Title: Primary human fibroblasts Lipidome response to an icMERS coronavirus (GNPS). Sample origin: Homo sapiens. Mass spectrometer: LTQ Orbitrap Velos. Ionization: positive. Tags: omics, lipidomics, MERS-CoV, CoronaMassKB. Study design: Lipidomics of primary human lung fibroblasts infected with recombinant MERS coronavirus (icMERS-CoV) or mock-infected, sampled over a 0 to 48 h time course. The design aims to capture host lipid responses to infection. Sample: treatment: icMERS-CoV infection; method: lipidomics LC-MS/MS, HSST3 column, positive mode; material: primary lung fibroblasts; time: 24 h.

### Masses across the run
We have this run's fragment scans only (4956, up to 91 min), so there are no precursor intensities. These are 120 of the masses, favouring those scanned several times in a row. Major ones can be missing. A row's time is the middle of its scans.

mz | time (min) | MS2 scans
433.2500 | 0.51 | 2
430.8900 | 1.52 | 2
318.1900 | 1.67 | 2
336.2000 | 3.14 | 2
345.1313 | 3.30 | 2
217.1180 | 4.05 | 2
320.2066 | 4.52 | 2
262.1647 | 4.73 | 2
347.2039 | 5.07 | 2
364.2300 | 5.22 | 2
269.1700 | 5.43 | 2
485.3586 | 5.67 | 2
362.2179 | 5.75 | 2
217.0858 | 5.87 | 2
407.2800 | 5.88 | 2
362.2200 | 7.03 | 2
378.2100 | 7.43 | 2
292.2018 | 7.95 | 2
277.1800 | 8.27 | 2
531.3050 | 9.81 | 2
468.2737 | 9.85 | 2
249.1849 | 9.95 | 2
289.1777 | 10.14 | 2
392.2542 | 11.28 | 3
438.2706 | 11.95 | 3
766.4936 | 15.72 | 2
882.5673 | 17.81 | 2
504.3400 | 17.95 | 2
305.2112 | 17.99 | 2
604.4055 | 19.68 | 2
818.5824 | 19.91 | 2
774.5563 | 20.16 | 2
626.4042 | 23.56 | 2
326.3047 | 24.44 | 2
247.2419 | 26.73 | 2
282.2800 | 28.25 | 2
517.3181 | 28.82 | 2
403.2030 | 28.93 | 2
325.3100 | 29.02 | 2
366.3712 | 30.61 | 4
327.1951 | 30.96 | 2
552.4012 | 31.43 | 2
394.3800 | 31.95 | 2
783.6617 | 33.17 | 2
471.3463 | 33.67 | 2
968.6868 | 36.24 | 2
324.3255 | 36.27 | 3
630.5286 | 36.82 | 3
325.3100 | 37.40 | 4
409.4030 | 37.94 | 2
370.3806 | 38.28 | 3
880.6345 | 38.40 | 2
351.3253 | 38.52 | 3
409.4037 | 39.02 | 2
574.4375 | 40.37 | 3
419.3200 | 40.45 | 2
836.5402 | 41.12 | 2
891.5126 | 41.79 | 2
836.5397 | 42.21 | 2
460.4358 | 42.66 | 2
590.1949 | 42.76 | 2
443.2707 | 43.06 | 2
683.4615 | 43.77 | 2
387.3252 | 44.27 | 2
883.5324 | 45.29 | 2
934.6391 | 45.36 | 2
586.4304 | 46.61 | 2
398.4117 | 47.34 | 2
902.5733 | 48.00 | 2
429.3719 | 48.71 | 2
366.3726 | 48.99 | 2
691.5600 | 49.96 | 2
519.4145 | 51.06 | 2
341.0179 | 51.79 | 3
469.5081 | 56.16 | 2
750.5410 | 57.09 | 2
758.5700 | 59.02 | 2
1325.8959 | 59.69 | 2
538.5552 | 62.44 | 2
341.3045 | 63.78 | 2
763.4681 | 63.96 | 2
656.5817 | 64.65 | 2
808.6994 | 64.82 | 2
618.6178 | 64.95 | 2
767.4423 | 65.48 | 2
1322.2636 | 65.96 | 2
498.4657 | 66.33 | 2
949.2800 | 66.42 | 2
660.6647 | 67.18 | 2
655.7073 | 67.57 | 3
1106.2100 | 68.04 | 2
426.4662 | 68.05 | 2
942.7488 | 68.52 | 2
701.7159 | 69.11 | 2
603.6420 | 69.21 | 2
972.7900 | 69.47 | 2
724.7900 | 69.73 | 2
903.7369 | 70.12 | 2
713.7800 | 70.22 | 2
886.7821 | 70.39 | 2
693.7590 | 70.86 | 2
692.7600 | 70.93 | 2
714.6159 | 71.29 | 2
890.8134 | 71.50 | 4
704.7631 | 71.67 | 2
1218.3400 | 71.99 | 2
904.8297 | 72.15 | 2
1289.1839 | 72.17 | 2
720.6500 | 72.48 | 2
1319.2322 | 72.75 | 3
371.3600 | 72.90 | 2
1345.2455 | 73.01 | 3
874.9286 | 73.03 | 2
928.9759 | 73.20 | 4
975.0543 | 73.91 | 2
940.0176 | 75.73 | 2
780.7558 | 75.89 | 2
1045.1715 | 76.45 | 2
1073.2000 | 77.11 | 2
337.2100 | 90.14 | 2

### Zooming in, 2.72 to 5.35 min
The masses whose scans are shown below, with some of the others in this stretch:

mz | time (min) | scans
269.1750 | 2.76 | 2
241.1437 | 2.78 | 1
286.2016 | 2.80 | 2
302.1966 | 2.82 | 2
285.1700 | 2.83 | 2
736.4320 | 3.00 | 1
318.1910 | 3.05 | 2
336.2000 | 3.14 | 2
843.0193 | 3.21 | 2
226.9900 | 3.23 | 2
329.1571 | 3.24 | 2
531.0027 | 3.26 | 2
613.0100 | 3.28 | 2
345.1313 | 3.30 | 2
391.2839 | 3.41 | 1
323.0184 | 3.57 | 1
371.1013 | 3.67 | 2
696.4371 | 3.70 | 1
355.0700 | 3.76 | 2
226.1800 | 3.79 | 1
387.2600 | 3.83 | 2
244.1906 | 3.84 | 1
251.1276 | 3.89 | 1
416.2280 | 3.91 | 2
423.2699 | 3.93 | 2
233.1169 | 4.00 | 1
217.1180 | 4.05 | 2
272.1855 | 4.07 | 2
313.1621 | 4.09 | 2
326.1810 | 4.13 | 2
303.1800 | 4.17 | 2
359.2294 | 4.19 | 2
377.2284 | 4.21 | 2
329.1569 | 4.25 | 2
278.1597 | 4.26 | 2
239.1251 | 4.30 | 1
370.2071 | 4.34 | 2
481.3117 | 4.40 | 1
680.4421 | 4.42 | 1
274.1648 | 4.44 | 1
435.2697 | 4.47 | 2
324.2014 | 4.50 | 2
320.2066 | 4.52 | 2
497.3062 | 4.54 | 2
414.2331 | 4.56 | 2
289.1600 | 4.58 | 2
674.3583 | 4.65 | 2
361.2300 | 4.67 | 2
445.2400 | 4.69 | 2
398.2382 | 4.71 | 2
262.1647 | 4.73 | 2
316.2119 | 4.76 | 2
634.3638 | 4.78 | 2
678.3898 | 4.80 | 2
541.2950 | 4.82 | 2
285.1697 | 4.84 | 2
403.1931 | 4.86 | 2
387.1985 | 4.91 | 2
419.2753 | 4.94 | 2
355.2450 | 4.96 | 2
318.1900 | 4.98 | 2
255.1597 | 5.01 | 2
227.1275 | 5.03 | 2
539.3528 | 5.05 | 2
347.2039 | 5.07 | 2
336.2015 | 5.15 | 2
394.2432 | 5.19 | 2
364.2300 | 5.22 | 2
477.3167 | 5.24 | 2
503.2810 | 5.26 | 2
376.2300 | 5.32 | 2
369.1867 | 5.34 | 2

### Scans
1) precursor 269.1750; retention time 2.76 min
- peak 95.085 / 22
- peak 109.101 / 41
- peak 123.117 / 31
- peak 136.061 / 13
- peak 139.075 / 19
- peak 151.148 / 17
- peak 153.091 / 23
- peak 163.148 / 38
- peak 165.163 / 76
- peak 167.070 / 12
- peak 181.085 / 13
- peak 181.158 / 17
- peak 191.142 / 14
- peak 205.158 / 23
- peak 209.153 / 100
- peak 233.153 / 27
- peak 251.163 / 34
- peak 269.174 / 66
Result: The ion is C15H25O4+. Confidence 0.99.
Annotated peaks: m/z 95.085 C7H11+; m/z 109.101 C8H13+; m/z 123.117 C9H15+; m/z 139.075 C8H11O2+; m/z 151.148 C11H19+; m/z 153.091 C9H13O2+; m/z 163.148 C12H19+; m/z 165.163 C12H21+; m/z 167.070 C9H11O3+; m/z 181.085 C10H13O3+ loss of C5H12O; m/z 181.158 C12H21O+ loss of C3H4O3; m/z 191.142 C13H19O+ loss of C2H6O3; m/z 205.158 C14H21O+ loss of CH2O2 + H2O; m/z 209.153 C13H21O2+ loss of C2H4O2; m/z 233.153 C15H21O2+ loss of 2 H2O; m/z 251.163 C15H23O3+ loss of H2O; m/z 269.174 C15H25O4+ (precursor)

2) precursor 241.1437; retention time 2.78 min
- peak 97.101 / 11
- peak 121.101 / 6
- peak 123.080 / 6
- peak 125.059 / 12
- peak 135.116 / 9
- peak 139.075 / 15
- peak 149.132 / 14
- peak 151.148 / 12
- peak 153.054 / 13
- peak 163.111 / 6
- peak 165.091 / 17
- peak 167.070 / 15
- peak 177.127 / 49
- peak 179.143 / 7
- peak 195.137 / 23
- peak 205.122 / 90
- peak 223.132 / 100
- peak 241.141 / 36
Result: Level 3: related to the [M+H]+ ion of Loliolide, CC1(C)CC(O)CC2(C)OC(=O)C=C12, with +C2H4O (+44.0262 Da). (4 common, 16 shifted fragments) So [M+H]+ of C13H20O4. The formula is firmer than the structure.
Annotated peaks: m/z 123.080 C8H11O+; m/z 135.116 C10H15+; m/z 139.075 C8H11O2+; m/z 163.111 C11H15O+ loss of C2H6O3; m/z 165.091 C10H13O2+ loss of C3H8O2; m/z 167.070 C9H11O3+ loss of C4H10O; m/z 177.127 C12H17O+ loss of CH2O2 + H2O; m/z 179.143 C12H19O+ loss of CH2O3; m/z 195.137 C12H19O2+ loss of CH2O2; m/z 205.122 C13H17O2+ loss of 2 H2O; m/z 223.132 C13H19O3+ loss of H2O; m/z 241.141 C13H21O4+ (precursor)

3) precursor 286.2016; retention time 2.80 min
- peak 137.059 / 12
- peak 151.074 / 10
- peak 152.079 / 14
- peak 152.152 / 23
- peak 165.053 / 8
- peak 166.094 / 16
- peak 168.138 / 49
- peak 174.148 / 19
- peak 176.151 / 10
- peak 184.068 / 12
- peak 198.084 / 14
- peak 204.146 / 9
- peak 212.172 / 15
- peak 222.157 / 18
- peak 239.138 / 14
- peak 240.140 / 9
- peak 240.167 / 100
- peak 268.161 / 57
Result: Tentative composition C15H28NO4+. This scan alone may not settle the call.

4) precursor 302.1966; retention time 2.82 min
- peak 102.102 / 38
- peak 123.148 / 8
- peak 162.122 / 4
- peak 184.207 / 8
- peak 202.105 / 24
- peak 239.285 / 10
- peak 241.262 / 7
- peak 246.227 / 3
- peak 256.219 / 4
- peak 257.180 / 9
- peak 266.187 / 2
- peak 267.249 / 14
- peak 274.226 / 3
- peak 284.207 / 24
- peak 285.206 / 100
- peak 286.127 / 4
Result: The ion is C15H28NO5+. This scan alone may not settle the call. Much of the strong signal is not assigned to this ion.

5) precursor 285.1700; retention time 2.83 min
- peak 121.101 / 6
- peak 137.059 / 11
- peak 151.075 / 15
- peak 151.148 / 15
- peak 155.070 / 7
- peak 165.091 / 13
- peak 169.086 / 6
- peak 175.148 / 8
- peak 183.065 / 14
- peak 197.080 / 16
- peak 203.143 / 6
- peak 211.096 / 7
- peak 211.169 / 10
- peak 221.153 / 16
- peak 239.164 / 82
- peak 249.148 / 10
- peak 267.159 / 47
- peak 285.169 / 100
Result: Ion C15H25O5+, likely [M+H]+ of C15H24O5; structure open. Confidence 0.95.
Annotated peaks: m/z 121.101 C9H13+; m/z 137.059 C8H9O2+; m/z 151.075 C9H11O2+; m/z 151.148 C11H19+; m/z 155.070 C8H11O3+; m/z 165.091 C10H13O2+; m/z 169.086 C9H13O3+; m/z 175.148 C13H19+; m/z 183.065 C9H11O4+; m/z 197.080 C10H13O4+ loss of C5H12O; m/z 203.143 C14H19O+; m/z 211.096 C11H15O4+ loss of C4H10O; m/z 211.169 C13H23O2+ loss of C2H2O3; m/z 221.153 C14H21O2+ loss of CH2O2 + H2O; m/z 239.164 C14H23O3+ loss of CH2O2; m/z 249.148 C15H21O3+ loss of 2 H2O; m/z 267.159 C15H23O4+ loss of H2O; m/z 285.169 C15H25O5+ (precursor)
Ranked candidates for C15H24O5 [M+H]+: CCCCC(C)CCCC1=C(O)C(CC(=O)O)OC1=O 0.10; other 0.90

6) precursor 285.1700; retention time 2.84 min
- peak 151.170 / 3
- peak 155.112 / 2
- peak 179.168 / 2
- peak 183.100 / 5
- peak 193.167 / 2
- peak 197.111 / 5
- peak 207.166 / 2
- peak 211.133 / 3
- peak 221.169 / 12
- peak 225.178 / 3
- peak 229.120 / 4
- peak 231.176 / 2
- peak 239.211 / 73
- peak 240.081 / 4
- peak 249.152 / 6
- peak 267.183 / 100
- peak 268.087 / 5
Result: The ion is C15H25O5+. This scan alone may not settle the call. Much of the strong signal is not assigned to this ion.

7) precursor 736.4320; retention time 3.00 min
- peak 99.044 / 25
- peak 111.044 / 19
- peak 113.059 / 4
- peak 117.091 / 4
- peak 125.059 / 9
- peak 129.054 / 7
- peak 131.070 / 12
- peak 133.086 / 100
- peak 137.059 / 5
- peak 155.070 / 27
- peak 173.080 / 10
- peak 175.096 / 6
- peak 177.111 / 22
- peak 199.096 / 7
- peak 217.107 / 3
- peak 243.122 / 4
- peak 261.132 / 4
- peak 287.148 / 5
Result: Tentative composition C32H66NO17+. Confidence 0.57.
Annotated peaks: m/z 99.044 C5H7O2+; m/z 111.044 C6H7O2+; m/z 117.091 C6H13O2+; m/z 125.059 C7H9O2+; m/z 129.054 C6H9O3+; m/z 131.070 C6H11O3+; m/z 133.086 C6H13O3+; m/z 137.059 C8H9O2+; m/z 155.070 C8H11O3+; m/z 173.080 C8H13O4+; m/z 175.096 C8H15O4+; m/z 177.111 C8H17O4+; m/z 199.096 C10H15O4+; m/z 243.122 C12H19O5+; m/z 287.148 C14H23O6+

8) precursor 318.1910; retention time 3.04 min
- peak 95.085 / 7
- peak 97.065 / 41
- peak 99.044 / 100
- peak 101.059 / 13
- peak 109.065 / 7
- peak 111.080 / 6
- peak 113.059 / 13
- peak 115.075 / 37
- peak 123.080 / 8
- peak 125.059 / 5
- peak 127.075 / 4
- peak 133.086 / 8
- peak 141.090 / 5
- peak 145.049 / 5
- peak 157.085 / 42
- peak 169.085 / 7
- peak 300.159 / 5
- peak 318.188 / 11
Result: Ion C15H28NO6+, likely [M+NH4]+ of C15H24O6; structure open. Confidence 0.93.
Annotated peaks: m/z 95.085 C7H11+; m/z 97.065 C6H9O+; m/z 99.044 C5H7O2+; m/z 101.059 C5H9O2+; m/z 109.065 C7H9O+; m/z 111.080 C7H11O+; m/z 113.059 C6H9O2+; m/z 115.075 C6H11O2+; m/z 123.080 C8H11O+; m/z 125.059 C7H9O2+; m/z 127.075 C7H11O2+; m/z 133.086 C6H13O3+; m/z 141.090 C8H13O2+; m/z 145.049 C6H9O4+; m/z 157.085 C8H13O3+; m/z 169.085 C9H13O3+; m/z 318.188 C15H28NO6+ (precursor)

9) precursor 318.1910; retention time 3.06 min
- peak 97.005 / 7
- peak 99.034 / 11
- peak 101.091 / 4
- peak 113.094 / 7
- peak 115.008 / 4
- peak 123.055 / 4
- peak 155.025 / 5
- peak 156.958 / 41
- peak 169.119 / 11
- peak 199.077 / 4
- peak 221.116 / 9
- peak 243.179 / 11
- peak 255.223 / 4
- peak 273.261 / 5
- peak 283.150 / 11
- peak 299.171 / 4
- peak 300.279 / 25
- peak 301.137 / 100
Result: The ion is C15H28NO6+. This scan alone may not settle the call. Much of the strong signal is not assigned to this ion.

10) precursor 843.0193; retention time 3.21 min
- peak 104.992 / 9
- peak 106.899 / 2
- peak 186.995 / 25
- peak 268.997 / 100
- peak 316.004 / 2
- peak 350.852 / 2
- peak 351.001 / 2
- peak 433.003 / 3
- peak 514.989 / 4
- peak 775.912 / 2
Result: Likely salt cluster ion: C20H30O20Na11+. Confidence 0.66.

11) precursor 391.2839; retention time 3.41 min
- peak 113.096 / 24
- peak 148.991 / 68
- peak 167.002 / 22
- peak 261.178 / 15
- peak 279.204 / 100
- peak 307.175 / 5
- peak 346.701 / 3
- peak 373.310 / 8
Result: Tentative composition C24H39O4+. Much of the strong signal is not assigned to this ion.

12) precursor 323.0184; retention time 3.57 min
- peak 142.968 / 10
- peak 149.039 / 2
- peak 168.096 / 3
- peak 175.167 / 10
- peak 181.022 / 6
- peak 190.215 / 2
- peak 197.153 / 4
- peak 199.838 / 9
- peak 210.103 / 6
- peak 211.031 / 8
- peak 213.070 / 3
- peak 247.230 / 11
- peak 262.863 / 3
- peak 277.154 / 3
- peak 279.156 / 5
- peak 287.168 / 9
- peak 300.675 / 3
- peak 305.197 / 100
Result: Tentative composition C9H13N2O7P2+.

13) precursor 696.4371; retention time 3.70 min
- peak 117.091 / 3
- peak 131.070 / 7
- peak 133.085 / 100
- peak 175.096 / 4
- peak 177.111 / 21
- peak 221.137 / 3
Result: Tentatively HO-PEG15-OH, OCCOCCOCCOCCOCCOCCOCCOCCOCCOCCOCCOCCOCCOCCOCCO (C30H62O16, [M+NH4]+). Confidence 0.61. Likely class: Organooxygen compounds.
Annotated peaks: m/z 131.070 C6H11O3+; m/z 133.085 C6H13O3+; m/z 175.096 C8H15O4+; m/z 177.111 C8H17O4+
Ranked candidates for C30H62O16 [M+NH4]+: HO-PEG15-OH, OCCOCCOCCOCCOCCOCCOCCOCCOCCOCCOCCOCCOCCOCCOCCO 0.61; other 0.39

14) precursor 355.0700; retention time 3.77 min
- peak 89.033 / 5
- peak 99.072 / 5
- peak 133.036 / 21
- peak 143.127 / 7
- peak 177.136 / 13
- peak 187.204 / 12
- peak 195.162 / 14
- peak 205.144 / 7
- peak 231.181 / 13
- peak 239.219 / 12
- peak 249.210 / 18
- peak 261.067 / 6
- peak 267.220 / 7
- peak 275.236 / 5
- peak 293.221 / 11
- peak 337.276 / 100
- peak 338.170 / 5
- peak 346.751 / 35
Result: Likely siloxane background ion. This scan alone may not settle the call. Confidence 0.93.

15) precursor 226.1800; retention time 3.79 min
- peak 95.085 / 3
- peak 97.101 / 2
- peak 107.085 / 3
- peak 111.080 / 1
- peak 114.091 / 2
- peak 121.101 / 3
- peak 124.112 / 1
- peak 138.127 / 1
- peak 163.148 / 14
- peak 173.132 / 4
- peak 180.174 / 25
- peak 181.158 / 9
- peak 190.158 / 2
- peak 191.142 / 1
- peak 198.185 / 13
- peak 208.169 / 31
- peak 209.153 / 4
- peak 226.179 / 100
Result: The ion is C13H24NO2+. Confidence 0.99.
Annotated peaks: m/z 95.085 C7H11+; m/z 97.101 C7H13+; m/z 107.085 C8H11+; m/z 111.080 C7H11O+; m/z 114.091 C6H12NO+; m/z 121.101 C9H13+; m/z 124.112 C8H14N+; m/z 138.127 C9H16N+ loss of C4H8O2; m/z 163.148 C12H19+ loss of CH5NO2; m/z 173.132 C13H17+ loss of 2 H2O + NH3; m/z 180.174 C12H22N+ loss of CH2O2; m/z 181.158 C12H21O+ loss of CH3NO; m/z 190.158 C13H20N+ loss of 2 H2O; m/z 191.142 C13H19O+ loss of H2O + NH3; m/z 198.185 C12H24NO+ loss of CO; m/z 208.169 C13H22NO+ loss of H2O; m/z 209.153 C13H21O2+ loss of NH3; m/z 226.179 C13H24NO2+ (precursor)

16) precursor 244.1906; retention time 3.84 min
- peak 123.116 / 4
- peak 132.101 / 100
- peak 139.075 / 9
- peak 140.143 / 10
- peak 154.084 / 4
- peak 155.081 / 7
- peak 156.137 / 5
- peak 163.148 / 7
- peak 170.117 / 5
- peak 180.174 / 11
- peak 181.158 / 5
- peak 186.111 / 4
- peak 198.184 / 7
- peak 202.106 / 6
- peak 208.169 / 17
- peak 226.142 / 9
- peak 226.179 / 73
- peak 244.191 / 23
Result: Ion C13H26NO3+, likely [M+H]+ of C13H25NO3; structure open. Confidence 0.97.
Annotated peaks: m/z 123.116 C9H15+; m/z 132.101 C6H14NO2+; m/z 140.143 C9H18N+; m/z 156.137 C9H18NO+ loss of C4H8O2; m/z 163.148 C12H19+; m/z 170.117 C9H16NO2+ loss of C4H10O; m/z 180.174 C12H22N+ loss of CH2O2 + H2O; m/z 181.158 C12H21O+ loss of CH5NO2; m/z 186.111 C9H16NO3+ loss of C4H10; m/z 198.184 C12H24NO+ loss of CH2O2; m/z 208.169 C13H22NO+ loss of 2 H2O; m/z 226.179 C13H24NO2+ loss of H2O; m/z 244.191 C13H26NO3+ (precursor)

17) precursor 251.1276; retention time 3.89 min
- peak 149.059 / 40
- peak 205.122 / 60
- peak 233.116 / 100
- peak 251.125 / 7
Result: Ion C14H19O4+, likely [M+H]+ of C14H18O4; structure open. Confidence 1.00. Likely class: Organooxygen compounds.
Annotated peaks: m/z 149.059 C9H9O2+; m/z 205.122 C13H17O2+ loss of CH2O2; m/z 233.116 C14H17O3+ loss of H2O; m/z 251.125 C14H19O4+ (precursor)
Ranked candidates for C14H18O4 [M+H]+: 5-(4-ethoxyphenyl)-3-methyl-5-oxopentanoic acid, CCOc1ccc(C(=O)CC(C)CC(=O)O)cc1 0.22; 6-(4-ethoxyphenyl)-6-oxohexanoic acid, CCOc1ccc(C(=O)CCCCC(=O)O)cc1 0.17; other 0.61

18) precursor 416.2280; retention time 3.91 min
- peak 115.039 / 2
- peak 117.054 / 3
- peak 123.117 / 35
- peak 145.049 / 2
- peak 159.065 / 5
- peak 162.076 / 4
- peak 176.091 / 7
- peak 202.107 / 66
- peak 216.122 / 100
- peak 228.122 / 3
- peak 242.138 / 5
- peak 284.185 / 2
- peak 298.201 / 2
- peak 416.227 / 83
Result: Ion C20H34NO8+, likely [M+H]+ of C20H33NO8; structure open. Confidence 0.96.
Annotated peaks: m/z 123.117 C9H15+; m/z 159.065 C7H11O4+; m/z 176.091 C7H14NO4+; m/z 202.107 C9H16NO4+; m/z 216.122 C10H18NO4+; m/z 242.138 C12H20NO4+; m/z 416.227 C20H34NO8+ (precursor)
Ranked candidates for C20H33NO8 [M+H]+: COC(=O)CCC(=O)OCCN1C(C)(C)CC(OC(=O)CCC(=O)O)CC1(C)C (in silico) 0.17; other 0.83

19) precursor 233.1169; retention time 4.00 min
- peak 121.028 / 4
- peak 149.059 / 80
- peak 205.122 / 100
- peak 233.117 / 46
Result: The ion is C14H17O3+. Confidence 1.00. Likely class: Organooxygen compounds.
Annotated peaks: m/z 149.059 C9H9O2+ loss of C5H8O; m/z 205.122 C13H17O2+ loss of CO; m/z 233.117 C14H17O3+ (precursor)

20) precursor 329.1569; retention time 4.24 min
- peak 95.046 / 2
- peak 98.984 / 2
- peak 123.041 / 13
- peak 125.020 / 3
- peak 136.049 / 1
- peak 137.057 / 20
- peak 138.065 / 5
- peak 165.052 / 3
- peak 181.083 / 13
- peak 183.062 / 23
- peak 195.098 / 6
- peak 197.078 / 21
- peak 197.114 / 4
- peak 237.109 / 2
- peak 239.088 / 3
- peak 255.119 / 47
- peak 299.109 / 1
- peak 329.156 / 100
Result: Formula candidates: C14H26NaO7+, score 0.16.

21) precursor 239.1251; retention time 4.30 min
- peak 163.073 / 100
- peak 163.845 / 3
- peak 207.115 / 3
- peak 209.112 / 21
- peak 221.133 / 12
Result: Tentative composition C11H20NaO4+. Confidence 0.62.
Annotated peaks: m/z 163.073 C8H12NaO2+ loss of C3H8O2

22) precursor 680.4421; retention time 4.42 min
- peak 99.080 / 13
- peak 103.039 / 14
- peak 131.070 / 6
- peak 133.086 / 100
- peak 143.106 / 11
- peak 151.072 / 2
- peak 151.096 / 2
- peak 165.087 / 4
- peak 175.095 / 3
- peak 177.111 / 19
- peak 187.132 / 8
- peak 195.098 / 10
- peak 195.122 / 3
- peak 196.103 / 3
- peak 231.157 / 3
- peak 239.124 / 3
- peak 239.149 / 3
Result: Tentative composition C30H66NO15+. Confidence 0.65.
Annotated peaks: m/z 99.080 C6H11O+; m/z 103.039 C4H7O3+; m/z 131.070 C6H11O3+; m/z 133.086 C6H13O3+; m/z 143.106 C8H15O2+; m/z 177.111 C8H17O4+; m/z 187.132 C10H19O3+

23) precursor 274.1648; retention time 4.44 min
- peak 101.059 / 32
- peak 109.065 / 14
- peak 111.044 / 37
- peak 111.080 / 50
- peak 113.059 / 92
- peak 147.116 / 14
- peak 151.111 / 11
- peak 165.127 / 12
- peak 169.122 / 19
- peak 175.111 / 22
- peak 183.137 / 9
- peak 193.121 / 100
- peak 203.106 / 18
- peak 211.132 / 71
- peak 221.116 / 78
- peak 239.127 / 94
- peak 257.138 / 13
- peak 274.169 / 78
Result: The ion is C13H24NO5+. Confidence 1.00.
Annotated peaks: m/z 101.059 C5H9O2+; m/z 109.065 C7H9O+; m/z 111.044 C6H7O2+; m/z 111.080 C7H11O+; m/z 113.059 C6H9O2+; m/z 147.116 C11H15+; m/z 151.111 C10H15O+; m/z 165.127 C11H17O+; m/z 169.122 C10H17O2+; m/z 175.111 C12H15O+; m/z 183.137 C11H19O2+ loss of C2H5NO3; m/z 193.121 C12H17O2+; m/z 203.106 C13H15O2+; m/z 211.132 C12H19O3+ loss of CH5NO2; m/z 221.116 C13H17O3+ loss of 2 H2O + NH3; m/z 239.127 C13H19O4+ loss of H2O + NH3; m/z 257.138 C13H21O5+ loss of NH3

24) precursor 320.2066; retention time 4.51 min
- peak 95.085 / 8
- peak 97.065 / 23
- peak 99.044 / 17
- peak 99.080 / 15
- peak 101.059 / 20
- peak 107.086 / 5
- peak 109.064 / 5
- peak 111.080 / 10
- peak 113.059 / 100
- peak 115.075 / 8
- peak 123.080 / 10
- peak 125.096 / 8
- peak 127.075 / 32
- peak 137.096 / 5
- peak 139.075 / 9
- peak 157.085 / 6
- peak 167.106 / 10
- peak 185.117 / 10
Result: Ion C15H30NO6+, likely [M+NH4]+ of C15H26O6; structure open. Confidence 0.95.
Annotated peaks: m/z 95.085 C7H11+; m/z 97.065 C6H9O+; m/z 99.044 C5H7O2+; m/z 99.080 C6H11O+; m/z 101.059 C5H9O2+; m/z 107.086 C8H11+; m/z 109.064 C7H9O+; m/z 111.080 C7H11O+; m/z 113.059 C6H9O2+; m/z 115.075 C6H11O2+; m/z 123.080 C8H11O+; m/z 125.096 C8H13O+; m/z 127.075 C7H11O2+; m/z 137.096 C9H13O+; m/z 139.075 C8H11O2+; m/z 157.085 C8H13O3+; m/z 167.106 C10H15O2+; m/z 185.117 C10H17O3+
Ranked candidates for C15H26O6 [M+NH4]+: CC1(C)OCC(C2OC(C)(C)OC2C2COC(C)(C)O2)O1 0.21; other 0.79

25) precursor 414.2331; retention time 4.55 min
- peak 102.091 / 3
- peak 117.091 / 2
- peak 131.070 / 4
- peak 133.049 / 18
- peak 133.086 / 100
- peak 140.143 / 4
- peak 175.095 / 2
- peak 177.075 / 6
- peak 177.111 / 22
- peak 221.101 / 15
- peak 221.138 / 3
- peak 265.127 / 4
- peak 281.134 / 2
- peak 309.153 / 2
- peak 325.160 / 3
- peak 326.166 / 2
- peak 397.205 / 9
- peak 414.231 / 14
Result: Formula candidates: C17H36NO10+, score 0.77. The first would be C17H32O10 as [M+NH4]+. If C17H36NO10+: assigned ions: 397.205 C17H33O10+, 265.127 C11H21O7+, 221.101 C9H17O6+, 177.111 C8H17O4+, 177.075 C7H13O5+, 133.086 C6H13O3+, 133.049 C5H9O4+, 131.070 C6H11O3+.

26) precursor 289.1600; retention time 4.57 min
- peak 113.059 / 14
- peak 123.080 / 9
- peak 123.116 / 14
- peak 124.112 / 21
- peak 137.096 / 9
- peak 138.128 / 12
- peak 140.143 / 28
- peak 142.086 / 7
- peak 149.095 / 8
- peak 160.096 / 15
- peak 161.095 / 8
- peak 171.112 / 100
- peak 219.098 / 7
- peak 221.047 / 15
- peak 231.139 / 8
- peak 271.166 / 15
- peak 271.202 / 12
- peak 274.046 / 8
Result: By mass alone: 123.116 C9H15+.

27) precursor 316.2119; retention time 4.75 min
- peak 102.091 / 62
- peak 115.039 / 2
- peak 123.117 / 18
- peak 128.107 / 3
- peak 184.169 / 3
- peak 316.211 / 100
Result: Ion C16H30NO5+, likely [M+H]+ of C16H29NO5; structure open. Confidence 0.90. Likely class: Fatty Acyls.
Annotated peaks: m/z 102.091 C5H12NO+; m/z 123.117 C9H15+; m/z 128.107 C7H14NO+; m/z 184.169 C11H22NO+; m/z 316.211 C16H30NO5+ (precursor)
Ranked candidates for C16H29NO5 [M+H]+: COC(=O)CCC(=O)OCCN1C(C)(C)CC(O)CC1(C)C 0.11; CC1(C)CC(OC(=O)CCCC(=O)O)CC(C)(C)N1CCO (in silico) 0.03; COC(=O)CCC(=O)OC1CC(C)(C)N(CCO)C(C)(C)C1 (in silico) 0.03; other 0.83

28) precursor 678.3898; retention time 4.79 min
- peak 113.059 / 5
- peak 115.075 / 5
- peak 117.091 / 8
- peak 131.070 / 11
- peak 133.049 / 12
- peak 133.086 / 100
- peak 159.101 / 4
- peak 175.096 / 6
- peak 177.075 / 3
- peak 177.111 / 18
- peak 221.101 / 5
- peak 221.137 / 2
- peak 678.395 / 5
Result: Ion C29H60NO16+, likely [M+NH4]+ of C29H56O16; structure open. Confidence 0.92.
Annotated peaks: m/z 113.059 C6H9O2+; m/z 115.075 C6H11O2+; m/z 117.091 C6H13O2+; m/z 131.070 C6H11O3+; m/z 133.049 C5H9O4+; m/z 133.086 C6H13O3+; m/z 175.096 C8H15O4+; m/z 177.111 C8H17O4+; m/z 221.101 C9H17O6+; m/z 678.395 C29H60NO16+ (precursor)
Ranked candidates for C29H56O16 [M+NH4]+: C=COCCOCCOCCOCCOCCOCCOCCOCCOCCOCCOCCOCCOCCOC(=O)O (in silico) 0.07; CC(C)(C)OC(=O)COCCOCCOCCOCCOCCOCCOCCOCCOCCOCCOCCOC(=O)O (in silico) 0.05; other 0.88

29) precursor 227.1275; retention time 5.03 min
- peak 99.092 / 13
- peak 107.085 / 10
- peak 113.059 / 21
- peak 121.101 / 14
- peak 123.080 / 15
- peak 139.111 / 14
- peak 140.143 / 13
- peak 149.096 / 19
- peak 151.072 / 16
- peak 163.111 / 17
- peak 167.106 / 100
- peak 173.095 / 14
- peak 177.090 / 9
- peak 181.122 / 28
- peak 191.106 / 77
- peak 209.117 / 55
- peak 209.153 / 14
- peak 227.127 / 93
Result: Ion C12H19O4+, likely [M+H]+ of C12H18O4; structure open. Confidence 0.90.
Annotated peaks: m/z 107.085 C8H11+; m/z 113.059 C6H9O2+; m/z 121.101 C9H13+; m/z 123.080 C8H11O+; m/z 139.111 C9H15O+ loss of C3H4O3; m/z 149.096 C10H13O+ loss of C2H6O3; m/z 163.111 C11H15O+ loss of CH2O2 + H2O; m/z 167.106 C10H15O2+ loss of C2H4O2; m/z 173.095 C12H13O+ loss of 3 H2O; m/z 177.090 C11H13O2+; m/z 181.122 C11H17O2+ loss of CH2O2; m/z 191.106 C12H15O2+ loss of 2 H2O; m/z 209.117 C12H17O3+ loss of H2O; m/z 227.127 C12H19O4+ (precursor)

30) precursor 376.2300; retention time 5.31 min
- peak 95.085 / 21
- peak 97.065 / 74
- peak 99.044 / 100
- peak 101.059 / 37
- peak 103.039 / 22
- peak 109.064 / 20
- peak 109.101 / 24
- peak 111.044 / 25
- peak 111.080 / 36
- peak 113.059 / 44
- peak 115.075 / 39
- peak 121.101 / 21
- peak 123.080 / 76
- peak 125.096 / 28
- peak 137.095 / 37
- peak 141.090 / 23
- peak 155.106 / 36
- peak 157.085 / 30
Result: Ion C18H34NO7+, likely [M+NH4]+ of C18H30O7; structure open. Confidence 0.91.
Annotated peaks: m/z 95.085 C7H11+; m/z 97.065 C6H9O+; m/z 99.044 C5H7O2+; m/z 101.059 C5H9O2+; m/z 103.039 C4H7O3+; m/z 109.064 C7H9O+; m/z 109.101 C8H13+; m/z 111.044 C6H7O2+; m/z 111.080 C7H11O+; m/z 113.059 C6H9O2+; m/z 115.075 C6H11O2+; m/z 121.101 C9H13+; m/z 123.080 C8H11O+; m/z 125.096 C8H13O+; m/z 137.095 C9H13O+; m/z 141.090 C8H13O2+; m/z 155.106 C9H15O2+; m/z 157.085 C8H13O3+

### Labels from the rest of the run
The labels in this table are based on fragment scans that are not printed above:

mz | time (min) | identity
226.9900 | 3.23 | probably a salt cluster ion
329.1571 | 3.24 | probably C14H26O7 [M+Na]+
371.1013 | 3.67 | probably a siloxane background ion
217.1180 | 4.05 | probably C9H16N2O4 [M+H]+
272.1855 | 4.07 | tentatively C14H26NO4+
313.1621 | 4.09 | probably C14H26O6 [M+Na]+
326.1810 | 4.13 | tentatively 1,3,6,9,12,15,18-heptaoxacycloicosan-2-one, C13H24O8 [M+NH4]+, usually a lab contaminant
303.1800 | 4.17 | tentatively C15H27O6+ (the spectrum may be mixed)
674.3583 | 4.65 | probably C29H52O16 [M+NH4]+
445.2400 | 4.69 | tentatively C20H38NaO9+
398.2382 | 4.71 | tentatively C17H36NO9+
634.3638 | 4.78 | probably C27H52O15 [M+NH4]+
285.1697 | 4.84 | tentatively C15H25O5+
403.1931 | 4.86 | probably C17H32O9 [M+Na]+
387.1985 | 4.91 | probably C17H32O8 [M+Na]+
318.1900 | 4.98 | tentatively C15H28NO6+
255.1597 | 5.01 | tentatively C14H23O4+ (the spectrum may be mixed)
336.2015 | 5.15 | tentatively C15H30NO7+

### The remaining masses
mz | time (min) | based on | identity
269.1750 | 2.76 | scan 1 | C15H25O4+
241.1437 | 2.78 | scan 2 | probably C13H20O4 [M+H]+
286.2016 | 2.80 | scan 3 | tentatively C15H28NO4+
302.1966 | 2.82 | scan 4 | probably C15H28NO5+ (the spectrum may be mixed)
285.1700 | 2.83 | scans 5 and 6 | probably C15H24O5 [M+H]+
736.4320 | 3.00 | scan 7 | tentatively C32H66NO17+
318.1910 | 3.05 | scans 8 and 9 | probably C15H24O6 [M+NH4]+
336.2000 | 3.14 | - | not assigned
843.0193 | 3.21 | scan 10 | probably a salt cluster ion
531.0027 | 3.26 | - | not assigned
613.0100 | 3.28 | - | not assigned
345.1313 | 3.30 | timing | probably [M+K]+ of the molecule that gives 329.1571 (C14H26O7)
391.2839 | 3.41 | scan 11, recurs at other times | tentatively C24H39O4+ (the spectrum may be mixed) (perhaps background, or a peak's tail)
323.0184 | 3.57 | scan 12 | tentatively C9H13N2O7P2+
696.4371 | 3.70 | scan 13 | tentatively HO-PEG15-OH, C30H62O16 [M+NH4]+, usually a lab contaminant
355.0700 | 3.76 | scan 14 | probably a siloxane background ion
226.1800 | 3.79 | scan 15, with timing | probably [M+H-H2O]+ of the molecule that gives 244.1906 (C13H25NO3)
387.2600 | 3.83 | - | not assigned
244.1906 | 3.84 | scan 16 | probably C13H25NO3 [M+H]+
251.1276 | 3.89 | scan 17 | probably C14H18O4 [M+H]+
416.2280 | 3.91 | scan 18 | probably C20H33NO8 [M+H]+
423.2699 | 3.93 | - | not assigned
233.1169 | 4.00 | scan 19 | C14H17O3+
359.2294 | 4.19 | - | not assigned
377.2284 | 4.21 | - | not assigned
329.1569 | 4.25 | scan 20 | not assigned
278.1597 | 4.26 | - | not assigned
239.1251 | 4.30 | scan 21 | tentatively C11H20NaO4+
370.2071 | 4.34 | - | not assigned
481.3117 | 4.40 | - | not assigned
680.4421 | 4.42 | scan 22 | tentatively C30H66NO15+
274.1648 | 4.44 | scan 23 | C13H24NO5+
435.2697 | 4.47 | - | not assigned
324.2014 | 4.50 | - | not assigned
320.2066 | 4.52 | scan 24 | probably C15H26O6 [M+NH4]+
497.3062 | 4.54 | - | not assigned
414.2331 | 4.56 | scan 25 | not assigned
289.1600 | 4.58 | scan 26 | not assigned
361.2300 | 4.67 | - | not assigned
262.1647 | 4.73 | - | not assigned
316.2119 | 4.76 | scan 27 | probably C16H29NO5 [M+H]+
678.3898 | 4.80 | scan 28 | probably C29H56O16 [M+NH4]+
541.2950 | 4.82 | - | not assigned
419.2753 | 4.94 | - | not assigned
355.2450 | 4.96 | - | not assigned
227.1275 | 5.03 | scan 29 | probably C12H18O4 [M+H]+
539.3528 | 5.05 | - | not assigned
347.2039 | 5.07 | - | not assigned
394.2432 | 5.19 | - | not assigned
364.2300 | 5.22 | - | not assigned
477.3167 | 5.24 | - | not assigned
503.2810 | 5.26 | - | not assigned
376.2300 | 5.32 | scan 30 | probably C18H30O7 [M+NH4]+
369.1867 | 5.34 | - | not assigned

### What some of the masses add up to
- At 3.24 min, 2 masses probably come from one molecule, C14H26O7: 329.1571 [M+Na]+ and 345.1313 [M+K]+.
- At 3.84 min, 2 masses probably come from one molecule, C13H25NO3: 244.1906 [M+H]+ and 226.1800 [M+H-H2O]+.